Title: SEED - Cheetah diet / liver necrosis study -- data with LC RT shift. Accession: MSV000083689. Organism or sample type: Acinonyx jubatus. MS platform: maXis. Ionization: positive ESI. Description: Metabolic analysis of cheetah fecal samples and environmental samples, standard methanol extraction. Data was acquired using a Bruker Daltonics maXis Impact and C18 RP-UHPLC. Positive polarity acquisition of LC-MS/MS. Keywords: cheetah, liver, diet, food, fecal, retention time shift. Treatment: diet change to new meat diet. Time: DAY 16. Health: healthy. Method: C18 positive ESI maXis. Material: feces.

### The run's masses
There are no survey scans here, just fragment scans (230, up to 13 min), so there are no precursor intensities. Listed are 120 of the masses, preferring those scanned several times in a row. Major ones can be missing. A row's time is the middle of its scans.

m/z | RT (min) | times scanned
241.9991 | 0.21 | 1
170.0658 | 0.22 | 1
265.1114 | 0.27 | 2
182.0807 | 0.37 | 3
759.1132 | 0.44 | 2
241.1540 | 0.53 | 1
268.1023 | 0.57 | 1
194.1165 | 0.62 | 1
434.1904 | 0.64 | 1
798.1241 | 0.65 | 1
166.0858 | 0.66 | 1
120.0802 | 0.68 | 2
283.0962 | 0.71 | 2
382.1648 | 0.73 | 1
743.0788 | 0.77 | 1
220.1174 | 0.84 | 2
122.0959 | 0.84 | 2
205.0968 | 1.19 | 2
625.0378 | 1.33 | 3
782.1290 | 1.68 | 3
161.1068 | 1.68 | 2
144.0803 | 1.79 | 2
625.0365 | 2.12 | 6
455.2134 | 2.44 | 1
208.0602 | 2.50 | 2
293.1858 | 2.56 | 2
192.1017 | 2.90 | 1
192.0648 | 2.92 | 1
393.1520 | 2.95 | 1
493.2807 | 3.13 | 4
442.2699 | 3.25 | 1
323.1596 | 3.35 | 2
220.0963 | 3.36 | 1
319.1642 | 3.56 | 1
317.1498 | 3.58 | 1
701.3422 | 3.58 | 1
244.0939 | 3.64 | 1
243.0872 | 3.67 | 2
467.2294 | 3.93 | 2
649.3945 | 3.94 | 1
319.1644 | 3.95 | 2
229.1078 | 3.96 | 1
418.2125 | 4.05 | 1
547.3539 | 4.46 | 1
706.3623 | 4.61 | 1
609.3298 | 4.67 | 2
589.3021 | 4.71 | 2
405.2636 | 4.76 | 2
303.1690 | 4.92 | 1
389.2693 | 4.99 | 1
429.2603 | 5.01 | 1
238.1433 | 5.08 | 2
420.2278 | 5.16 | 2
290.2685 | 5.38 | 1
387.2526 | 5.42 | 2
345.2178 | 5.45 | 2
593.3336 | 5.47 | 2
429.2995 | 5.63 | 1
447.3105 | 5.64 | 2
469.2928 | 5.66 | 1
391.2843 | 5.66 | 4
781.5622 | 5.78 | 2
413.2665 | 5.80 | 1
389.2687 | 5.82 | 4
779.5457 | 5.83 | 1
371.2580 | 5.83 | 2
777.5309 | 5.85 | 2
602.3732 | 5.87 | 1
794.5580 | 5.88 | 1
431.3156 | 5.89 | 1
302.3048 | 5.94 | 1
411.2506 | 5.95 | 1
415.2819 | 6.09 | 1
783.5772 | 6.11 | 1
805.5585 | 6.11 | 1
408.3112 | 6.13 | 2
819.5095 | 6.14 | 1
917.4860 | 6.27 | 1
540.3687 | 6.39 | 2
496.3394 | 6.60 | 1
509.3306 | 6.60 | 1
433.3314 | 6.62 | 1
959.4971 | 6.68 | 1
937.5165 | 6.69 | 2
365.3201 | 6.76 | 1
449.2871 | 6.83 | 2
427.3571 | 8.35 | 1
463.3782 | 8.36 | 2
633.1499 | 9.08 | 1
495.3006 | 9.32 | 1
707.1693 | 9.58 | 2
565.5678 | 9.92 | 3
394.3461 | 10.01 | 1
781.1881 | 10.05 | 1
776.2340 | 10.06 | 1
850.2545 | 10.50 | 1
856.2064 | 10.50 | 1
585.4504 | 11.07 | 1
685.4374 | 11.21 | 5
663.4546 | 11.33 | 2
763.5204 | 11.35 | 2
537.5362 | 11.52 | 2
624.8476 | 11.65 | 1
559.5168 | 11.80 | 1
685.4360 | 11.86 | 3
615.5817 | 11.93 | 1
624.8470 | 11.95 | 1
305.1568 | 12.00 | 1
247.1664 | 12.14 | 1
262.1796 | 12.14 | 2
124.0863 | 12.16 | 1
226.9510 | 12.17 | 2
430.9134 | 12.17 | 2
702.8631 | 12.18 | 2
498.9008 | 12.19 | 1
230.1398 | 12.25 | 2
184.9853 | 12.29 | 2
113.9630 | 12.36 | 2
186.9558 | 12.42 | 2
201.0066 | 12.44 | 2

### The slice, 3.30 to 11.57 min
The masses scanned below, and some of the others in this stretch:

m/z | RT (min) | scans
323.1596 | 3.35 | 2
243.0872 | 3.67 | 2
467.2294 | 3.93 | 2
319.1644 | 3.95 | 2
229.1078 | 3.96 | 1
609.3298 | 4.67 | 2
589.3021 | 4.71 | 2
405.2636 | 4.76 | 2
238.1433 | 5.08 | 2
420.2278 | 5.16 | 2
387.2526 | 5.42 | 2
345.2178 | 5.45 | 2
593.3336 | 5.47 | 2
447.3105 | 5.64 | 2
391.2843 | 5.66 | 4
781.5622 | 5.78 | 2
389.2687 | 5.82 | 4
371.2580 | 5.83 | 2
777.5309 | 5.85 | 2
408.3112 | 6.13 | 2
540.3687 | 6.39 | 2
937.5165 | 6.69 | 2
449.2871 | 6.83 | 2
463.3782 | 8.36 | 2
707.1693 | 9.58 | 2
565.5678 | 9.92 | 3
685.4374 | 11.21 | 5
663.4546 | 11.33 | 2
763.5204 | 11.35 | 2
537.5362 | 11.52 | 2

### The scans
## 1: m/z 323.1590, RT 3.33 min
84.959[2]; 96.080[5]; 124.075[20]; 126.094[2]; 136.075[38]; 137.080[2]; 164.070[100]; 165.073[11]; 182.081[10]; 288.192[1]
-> Tentative composition C16H23N2O5+. Estimated probability 0.51.
Assigned peaks:
- 96.080 C6H10N+
- 124.075 C7H10NO+ (loss of C9H13NO4)
- 136.075 C8H10NO+ (loss of C8H13NO4)
- 164.070 C9H10NO2+ (loss of C7H13NO3)
- 182.081 C9H12NO3+ (loss of C7H11NO2)

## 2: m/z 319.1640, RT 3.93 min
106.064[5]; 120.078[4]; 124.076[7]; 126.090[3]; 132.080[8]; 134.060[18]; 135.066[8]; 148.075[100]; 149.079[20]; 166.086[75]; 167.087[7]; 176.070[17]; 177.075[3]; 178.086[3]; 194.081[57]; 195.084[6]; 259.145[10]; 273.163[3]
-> Ion C17H23N2O4+, likely [M+H]+ of C17H22N2O4; structure open. Estimated probability 0.88.
Assigned peaks:
- 106.064 C7H8N+
- 124.076 C7H10NO+ (loss of C10H13NO3)
- 132.080 C9H10N+ (loss of C8H13NO4)
- 134.060 C8H8NO+ (loss of C9H15NO3)
- 148.075 C9H10NO+ (loss of C8H13NO3)
- 166.086 C9H12NO2+ (loss of C8H11NO2)
- 176.070 C10H10NO2+ (loss of C7H13NO2)
- 194.081 C10H12NO3+ (loss of C7H11NO)
- 259.145 C15H19N2O2+ (loss of C2H4O2)

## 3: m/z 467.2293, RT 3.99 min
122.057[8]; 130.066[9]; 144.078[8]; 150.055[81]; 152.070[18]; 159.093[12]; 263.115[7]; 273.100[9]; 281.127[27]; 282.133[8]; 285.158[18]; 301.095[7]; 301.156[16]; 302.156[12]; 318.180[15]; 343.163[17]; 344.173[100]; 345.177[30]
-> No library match. Ranked ion formulas (unconfirmed): C25H31N4O5+, score 0.15.

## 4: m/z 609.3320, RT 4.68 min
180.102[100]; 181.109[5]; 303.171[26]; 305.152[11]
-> Tentative composition C33H45N4O7+. Estimated probability 0.85. Likely class: Tetrapyrroles and derivatives. A better scan would help confirm this.
Assigned peaks:
- 180.102 C10H14NO2+
- 303.171 C17H23N2O3+
- 305.152 C21H21O2+

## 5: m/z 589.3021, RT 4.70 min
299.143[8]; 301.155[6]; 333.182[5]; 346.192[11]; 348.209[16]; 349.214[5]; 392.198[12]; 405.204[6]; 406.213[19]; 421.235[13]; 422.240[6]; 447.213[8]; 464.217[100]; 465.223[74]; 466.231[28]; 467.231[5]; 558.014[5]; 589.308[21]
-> Ion C33H41N4O6+, likely [M+H]+ of C33H40N4O6; structure open. Estimated probability 0.87. Likely class: Tetrapyrroles and derivatives.
Structure candidates for C33H40N4O6 [M+H]+, most likely first:
- CC=C1C(=CC2=NC(=Cc3[nH]c(CC4NC(=O)C(CC)=C4C)c(C)c3CCC(=O)O)C(CCC(=O)O)=C2C)NC(=O)C1C (in silico): 13%
- not listed: 87%
Assigned peaks:
- 299.143 C22H19O+
- 301.155 C17H21N2O3+
- 346.192 C22H24N3O+
- 348.209 C22H26N3O+
- 447.213 C28H31O5+ (loss of C5H10N4O)
- 465.223 C28H33O6+ (loss of C5H8N4)
- 466.231 C26H32N3O5+ (loss of C7H9NO)

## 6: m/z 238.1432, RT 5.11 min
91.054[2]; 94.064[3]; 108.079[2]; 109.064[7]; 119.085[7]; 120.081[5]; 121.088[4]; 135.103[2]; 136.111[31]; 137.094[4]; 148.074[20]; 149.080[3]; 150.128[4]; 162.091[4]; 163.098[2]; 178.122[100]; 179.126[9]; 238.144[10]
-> Ion C13H20NO3+, likely [M+H]+ of C13H19NO3; structure open. Estimated probability 0.85.
Assigned peaks:
- 109.064 C7H9O+ (loss of C6H11NO2)
- 119.085 C9H11+ (loss of C4H9NO3)
- 120.081 C8H10N+ (loss of C5H10O3)
- 136.111 C9H14N+ (loss of C4H6O3)
- 148.074 C9H10NO+ (loss of C4H10O2)
- 150.128 C10H16N+ (loss of C3H4O3)
- 178.122 C11H16NO+ (loss of C2H4O2)
- 238.144 C13H20NO3+ (precursor)

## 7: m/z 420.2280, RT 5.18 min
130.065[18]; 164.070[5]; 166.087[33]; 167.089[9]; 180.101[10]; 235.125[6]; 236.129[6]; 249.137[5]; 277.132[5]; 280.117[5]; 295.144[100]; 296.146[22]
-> Tentative composition C25H30N3O3+. Estimated probability 0.61.
Assigned peaks:
- 130.065 C9H8N+
- 164.070 C9H10NO2+
- 180.101 C10H14NO2+
- 236.129 C13H18NO3+ (loss of C12H12N2)
- 249.137 C17H17N2+ (loss of C8H13NO3)
- 277.132 C18H17N2O+ (loss of C7H13NO2)
- 295.144 C18H19N2O2+ (loss of C7H11NO)

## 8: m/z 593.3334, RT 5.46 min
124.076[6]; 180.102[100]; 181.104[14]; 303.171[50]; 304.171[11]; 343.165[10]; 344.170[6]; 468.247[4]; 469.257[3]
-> [M+H]+ of C33H44N4O6; best candidate, uncertain: Urobilinogen, CCC1=C(C)C(Cc2[nH]c(Cc3[nH]c(CC4NC(=O)C(C)=C4CC)c(C)c3CCC(=O)O)c(CCC(=O)O)c2C)NC1=O. Estimated probability 0.65. Likely class: Tetrapyrroles and derivatives.
Structure candidates for C33H44N4O6 [M+H]+, most likely first:
- Urobilinogen, CCC1=C(C)C(Cc2[nH]c(Cc3[nH]c(CC4NC(=O)C(C)=C4CC)c(C)c3CCC(=O)O)c(CCC(=O)O)c2C)NC1=O: 65%
- CCC1=C(C)C(Cc2[nH]c(Cc3[nH]c(CC4NC(=O)C(CC)=C4C)c(C)c3CCC(=O)O)c(CCC(=O)O)c2C)NC1=O: 6%
- not listed: 29%
Assigned peaks:
- 124.076 C7H10NO+
- 180.102 C10H14NO2+
- 303.171 C17H23N2O3+
- 304.171 C21H22NO+
- 343.165 C19H23N2O4+

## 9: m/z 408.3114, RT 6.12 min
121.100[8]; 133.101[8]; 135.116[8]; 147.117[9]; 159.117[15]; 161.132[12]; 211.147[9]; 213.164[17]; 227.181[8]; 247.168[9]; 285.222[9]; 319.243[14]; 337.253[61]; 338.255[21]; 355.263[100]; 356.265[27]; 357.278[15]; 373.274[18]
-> [M+NH4]+ of C24H38O4; a weak lead is 7alpha-hydroxy-3-oxo-5beta-cholan-24-oate, CC(CCC(=O)O)C1CCC2C3C(O)CC4CC(=O)CCC4(C)C3CCC12C or something close to it. Estimated probability 0.68. Likely class: Steroids and steroid derivatives.
Structure candidates for C24H38O4 [M+NH4]+, most likely first:
- 7alpha-hydroxy-3-oxo-5beta-cholan-24-oate, CC(CCC(=O)O)C1CCC2C3C(O)CC4CC(=O)CCC4(C)C3CCC12C: 41%
- 12alpha-hydroxy-3-oxo-5beta-cholan-24-oate, CC(CCC(=O)O)C1CCC2C3CCC4CC(=O)CCC4(C)C3CC(O)C12C: 24%
- 3beta-Hydroxy-11-oxo-5beta-cholan-24-oic Acid, CC(CCC(=O)O)C1CCC2C3CCC4CC(O)CCC4(C)C3C(=O)CC12C: 6%
- CC(CCC(=O)O)C1CCC2C3CC(=O)C4CC(O)CCC4(C)C3CCC12C: 5%
- not listed: 24%
Assigned peaks:
- 121.100 C9H13+
- 133.101 C10H13+
- 135.116 C10H15+
- 147.117 C11H15+
- 159.117 C12H15+
- 161.132 C12H17+
- 211.147 C16H19+
- 213.164 C16H21+
- 247.168 C16H23O2+ (loss of C8H19NO2)
- 319.243 C24H31+
- 337.253 C24H33O+
- 355.263 C24H35O2+ (loss of 2 H2O + NH3)
- 373.274 C24H37O3+ (loss of H2O + NH3)

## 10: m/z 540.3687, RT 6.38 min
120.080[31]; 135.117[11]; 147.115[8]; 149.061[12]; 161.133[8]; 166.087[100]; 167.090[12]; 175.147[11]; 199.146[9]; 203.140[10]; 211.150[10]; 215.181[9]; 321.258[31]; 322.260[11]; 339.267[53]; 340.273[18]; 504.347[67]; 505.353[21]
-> Likely Phe-DCA, CC(CCC(=O)NC(Cc1ccccc1)C(=O)O)C1CCC2C3CCC4CC(O)CCC4(C)C3CC(O)C12C (C33H49NO5, [M+H]+). Estimated probability 0.72.
Structure candidates for C33H49NO5 [M+H]+, most likely first:
- Phe-DCA, CC(CCC(=O)NC(Cc1ccccc1)C(=O)O)C1CCC2C3CCC4CC(O)CCC4(C)C3CC(O)C12C: 72%
- Phenylalanine conjugated chenodeoxycholic acid, CC(CCC(=O)NC(Cc1ccccc1)C(=O)O)C1CCC2C3C(O)CC4CC(O)CCC4(C)C3CCC12C: 4%
- not listed: 24%
Assigned peaks:
- 120.080 C8H10N+ phenylalanine immonium
- 135.117 C10H15+
- 147.115 C11H15+
- 161.133 C12H17+
- 166.087 C9H12NO2+
- 175.147 C13H19+
- 199.146 C15H19+
- 321.258 C24H33+
- 339.267 C24H35O+
- 504.347 C33H46NO3+ (loss of 2 H2O)

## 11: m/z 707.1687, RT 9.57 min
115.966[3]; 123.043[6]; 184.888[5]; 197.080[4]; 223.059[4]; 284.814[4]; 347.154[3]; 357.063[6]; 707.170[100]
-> Likely siloxane background ion. A better scan would help confirm this. Estimated probability 0.93.

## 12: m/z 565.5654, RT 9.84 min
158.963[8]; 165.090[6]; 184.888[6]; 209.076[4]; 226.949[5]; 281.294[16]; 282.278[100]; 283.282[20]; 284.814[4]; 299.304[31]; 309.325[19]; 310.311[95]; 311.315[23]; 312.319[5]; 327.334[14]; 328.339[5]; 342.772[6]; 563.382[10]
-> [M+H]+ of C36H72N2O2; probably N-[2-(hexadecanoylamino)ethyl]octadecanamide, CCCCCCCCCCCCCCCCCC(=O)NCCNC(=O)CCCCCCCCCCCCCCC or a near isomer. Estimated probability 0.72. Likely class: Fatty Acyls.
Assigned peaks:
- 165.090 C10H13O2+
- 281.294 C18H37N2+
- 282.278 C18H36NO+
- 299.304 C18H39N2O+
- 309.325 C20H41N2+
- 310.311 C20H40NO+
- 327.334 C20H43N2O+

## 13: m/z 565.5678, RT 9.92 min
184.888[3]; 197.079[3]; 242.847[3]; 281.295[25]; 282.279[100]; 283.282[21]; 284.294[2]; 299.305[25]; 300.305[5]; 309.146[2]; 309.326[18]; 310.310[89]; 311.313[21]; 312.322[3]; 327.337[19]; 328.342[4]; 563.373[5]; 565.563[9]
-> [M+H]+ of C36H72N2O2; probably N-[2-(hexadecanoylamino)ethyl]octadecanamide, CCCCCCCCCCCCCCCCCC(=O)NCCNC(=O)CCCCCCCCCCCCCCC or a near isomer. Estimated probability 0.73.
Assigned peaks:
- 281.295 C18H37N2+
- 282.279 C18H36NO+
- 299.305 C18H39N2O+
- 309.326 C20H41N2+
- 310.310 C20H40NO+
- 327.337 C20H43N2O+
- 565.563 C36H73N2O2+ (precursor)

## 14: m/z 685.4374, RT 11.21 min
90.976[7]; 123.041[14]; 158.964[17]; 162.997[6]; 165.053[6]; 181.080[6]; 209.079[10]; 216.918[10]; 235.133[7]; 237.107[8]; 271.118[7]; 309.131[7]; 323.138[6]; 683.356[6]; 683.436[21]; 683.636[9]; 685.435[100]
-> Tentative composition C42H63NaO4P+. Another ion of the same compound would help confirm this.

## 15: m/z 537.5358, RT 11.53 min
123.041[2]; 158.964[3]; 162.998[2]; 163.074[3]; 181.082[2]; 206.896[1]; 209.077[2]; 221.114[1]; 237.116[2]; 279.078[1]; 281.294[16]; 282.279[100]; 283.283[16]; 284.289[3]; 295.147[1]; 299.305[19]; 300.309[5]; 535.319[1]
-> [M+H]+ of C34H68N2O2; a weak lead is N-[2-(hexadecanoylamino)ethyl]hexadecanamide, CCCCCCCCCCCCCCCC(=O)NCCNC(=O)CCCCCCCCCCCCCCC or something close to it. Estimated probability 0.67. Likely class: Fatty Acyls.
Assigned peaks:
- 281.294 C18H37N2+
- 282.279 C18H36NO+
- 299.305 C18H39N2O+

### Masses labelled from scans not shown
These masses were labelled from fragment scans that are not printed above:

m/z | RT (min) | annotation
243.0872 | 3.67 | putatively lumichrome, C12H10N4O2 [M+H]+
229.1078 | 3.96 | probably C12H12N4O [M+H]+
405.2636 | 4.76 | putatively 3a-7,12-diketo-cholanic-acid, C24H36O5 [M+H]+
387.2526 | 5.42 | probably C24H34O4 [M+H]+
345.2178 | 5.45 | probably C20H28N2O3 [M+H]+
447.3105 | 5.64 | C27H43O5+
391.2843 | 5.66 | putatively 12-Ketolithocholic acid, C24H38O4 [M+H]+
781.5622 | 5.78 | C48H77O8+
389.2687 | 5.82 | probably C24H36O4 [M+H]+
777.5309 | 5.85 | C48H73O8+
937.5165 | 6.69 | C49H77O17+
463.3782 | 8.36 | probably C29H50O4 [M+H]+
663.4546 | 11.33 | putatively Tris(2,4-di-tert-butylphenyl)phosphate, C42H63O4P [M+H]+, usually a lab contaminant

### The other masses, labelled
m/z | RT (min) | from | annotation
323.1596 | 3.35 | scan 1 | tentatively C16H23N2O5+
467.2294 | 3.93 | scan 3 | unlabelled
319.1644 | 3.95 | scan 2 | probably C17H22N2O4 [M+H]+
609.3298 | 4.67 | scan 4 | tentatively C33H45N4O7+
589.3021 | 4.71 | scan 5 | probably C33H40N4O6 [M+H]+
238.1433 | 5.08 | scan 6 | probably C13H19NO3 [M+H]+
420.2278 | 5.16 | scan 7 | tentatively C25H30N3O3+
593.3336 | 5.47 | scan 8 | tentatively Urobilinogen, C33H44N4O6 [M+H]+
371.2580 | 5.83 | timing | probably [M+H-H2O]+ of the molecule that gives 389.2687 (C24H36O4)
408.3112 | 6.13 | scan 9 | tentatively 7alpha-hydroxy-3-oxo-5beta-cholan-24-oate or an isomer, C24H38O4 [M+NH4]+
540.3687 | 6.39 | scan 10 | likely Phe-DCA, C33H49NO5 [M+H]+
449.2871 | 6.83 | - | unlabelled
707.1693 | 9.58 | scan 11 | probably a siloxane background ion
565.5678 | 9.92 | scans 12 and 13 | likely N-[2-(hexadecanoylamino)ethyl]octadecanamide or an isomer, C36H72N2O2 [M+H]+, usually a lab contaminant
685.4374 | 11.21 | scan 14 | tentatively C42H63NaO4P+
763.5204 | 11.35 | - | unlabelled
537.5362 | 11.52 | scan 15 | tentatively N-[2-(hexadecanoylamino)ethyl]hexadecanamide or an isomer, C34H68N2O2 [M+H]+, usually a lab contaminant

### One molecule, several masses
- At 5.82 min, 2 masses probably come from one molecule, C24H36O4: 389.2687 [M+H]+ and 371.2580 [M+H-H2O]+.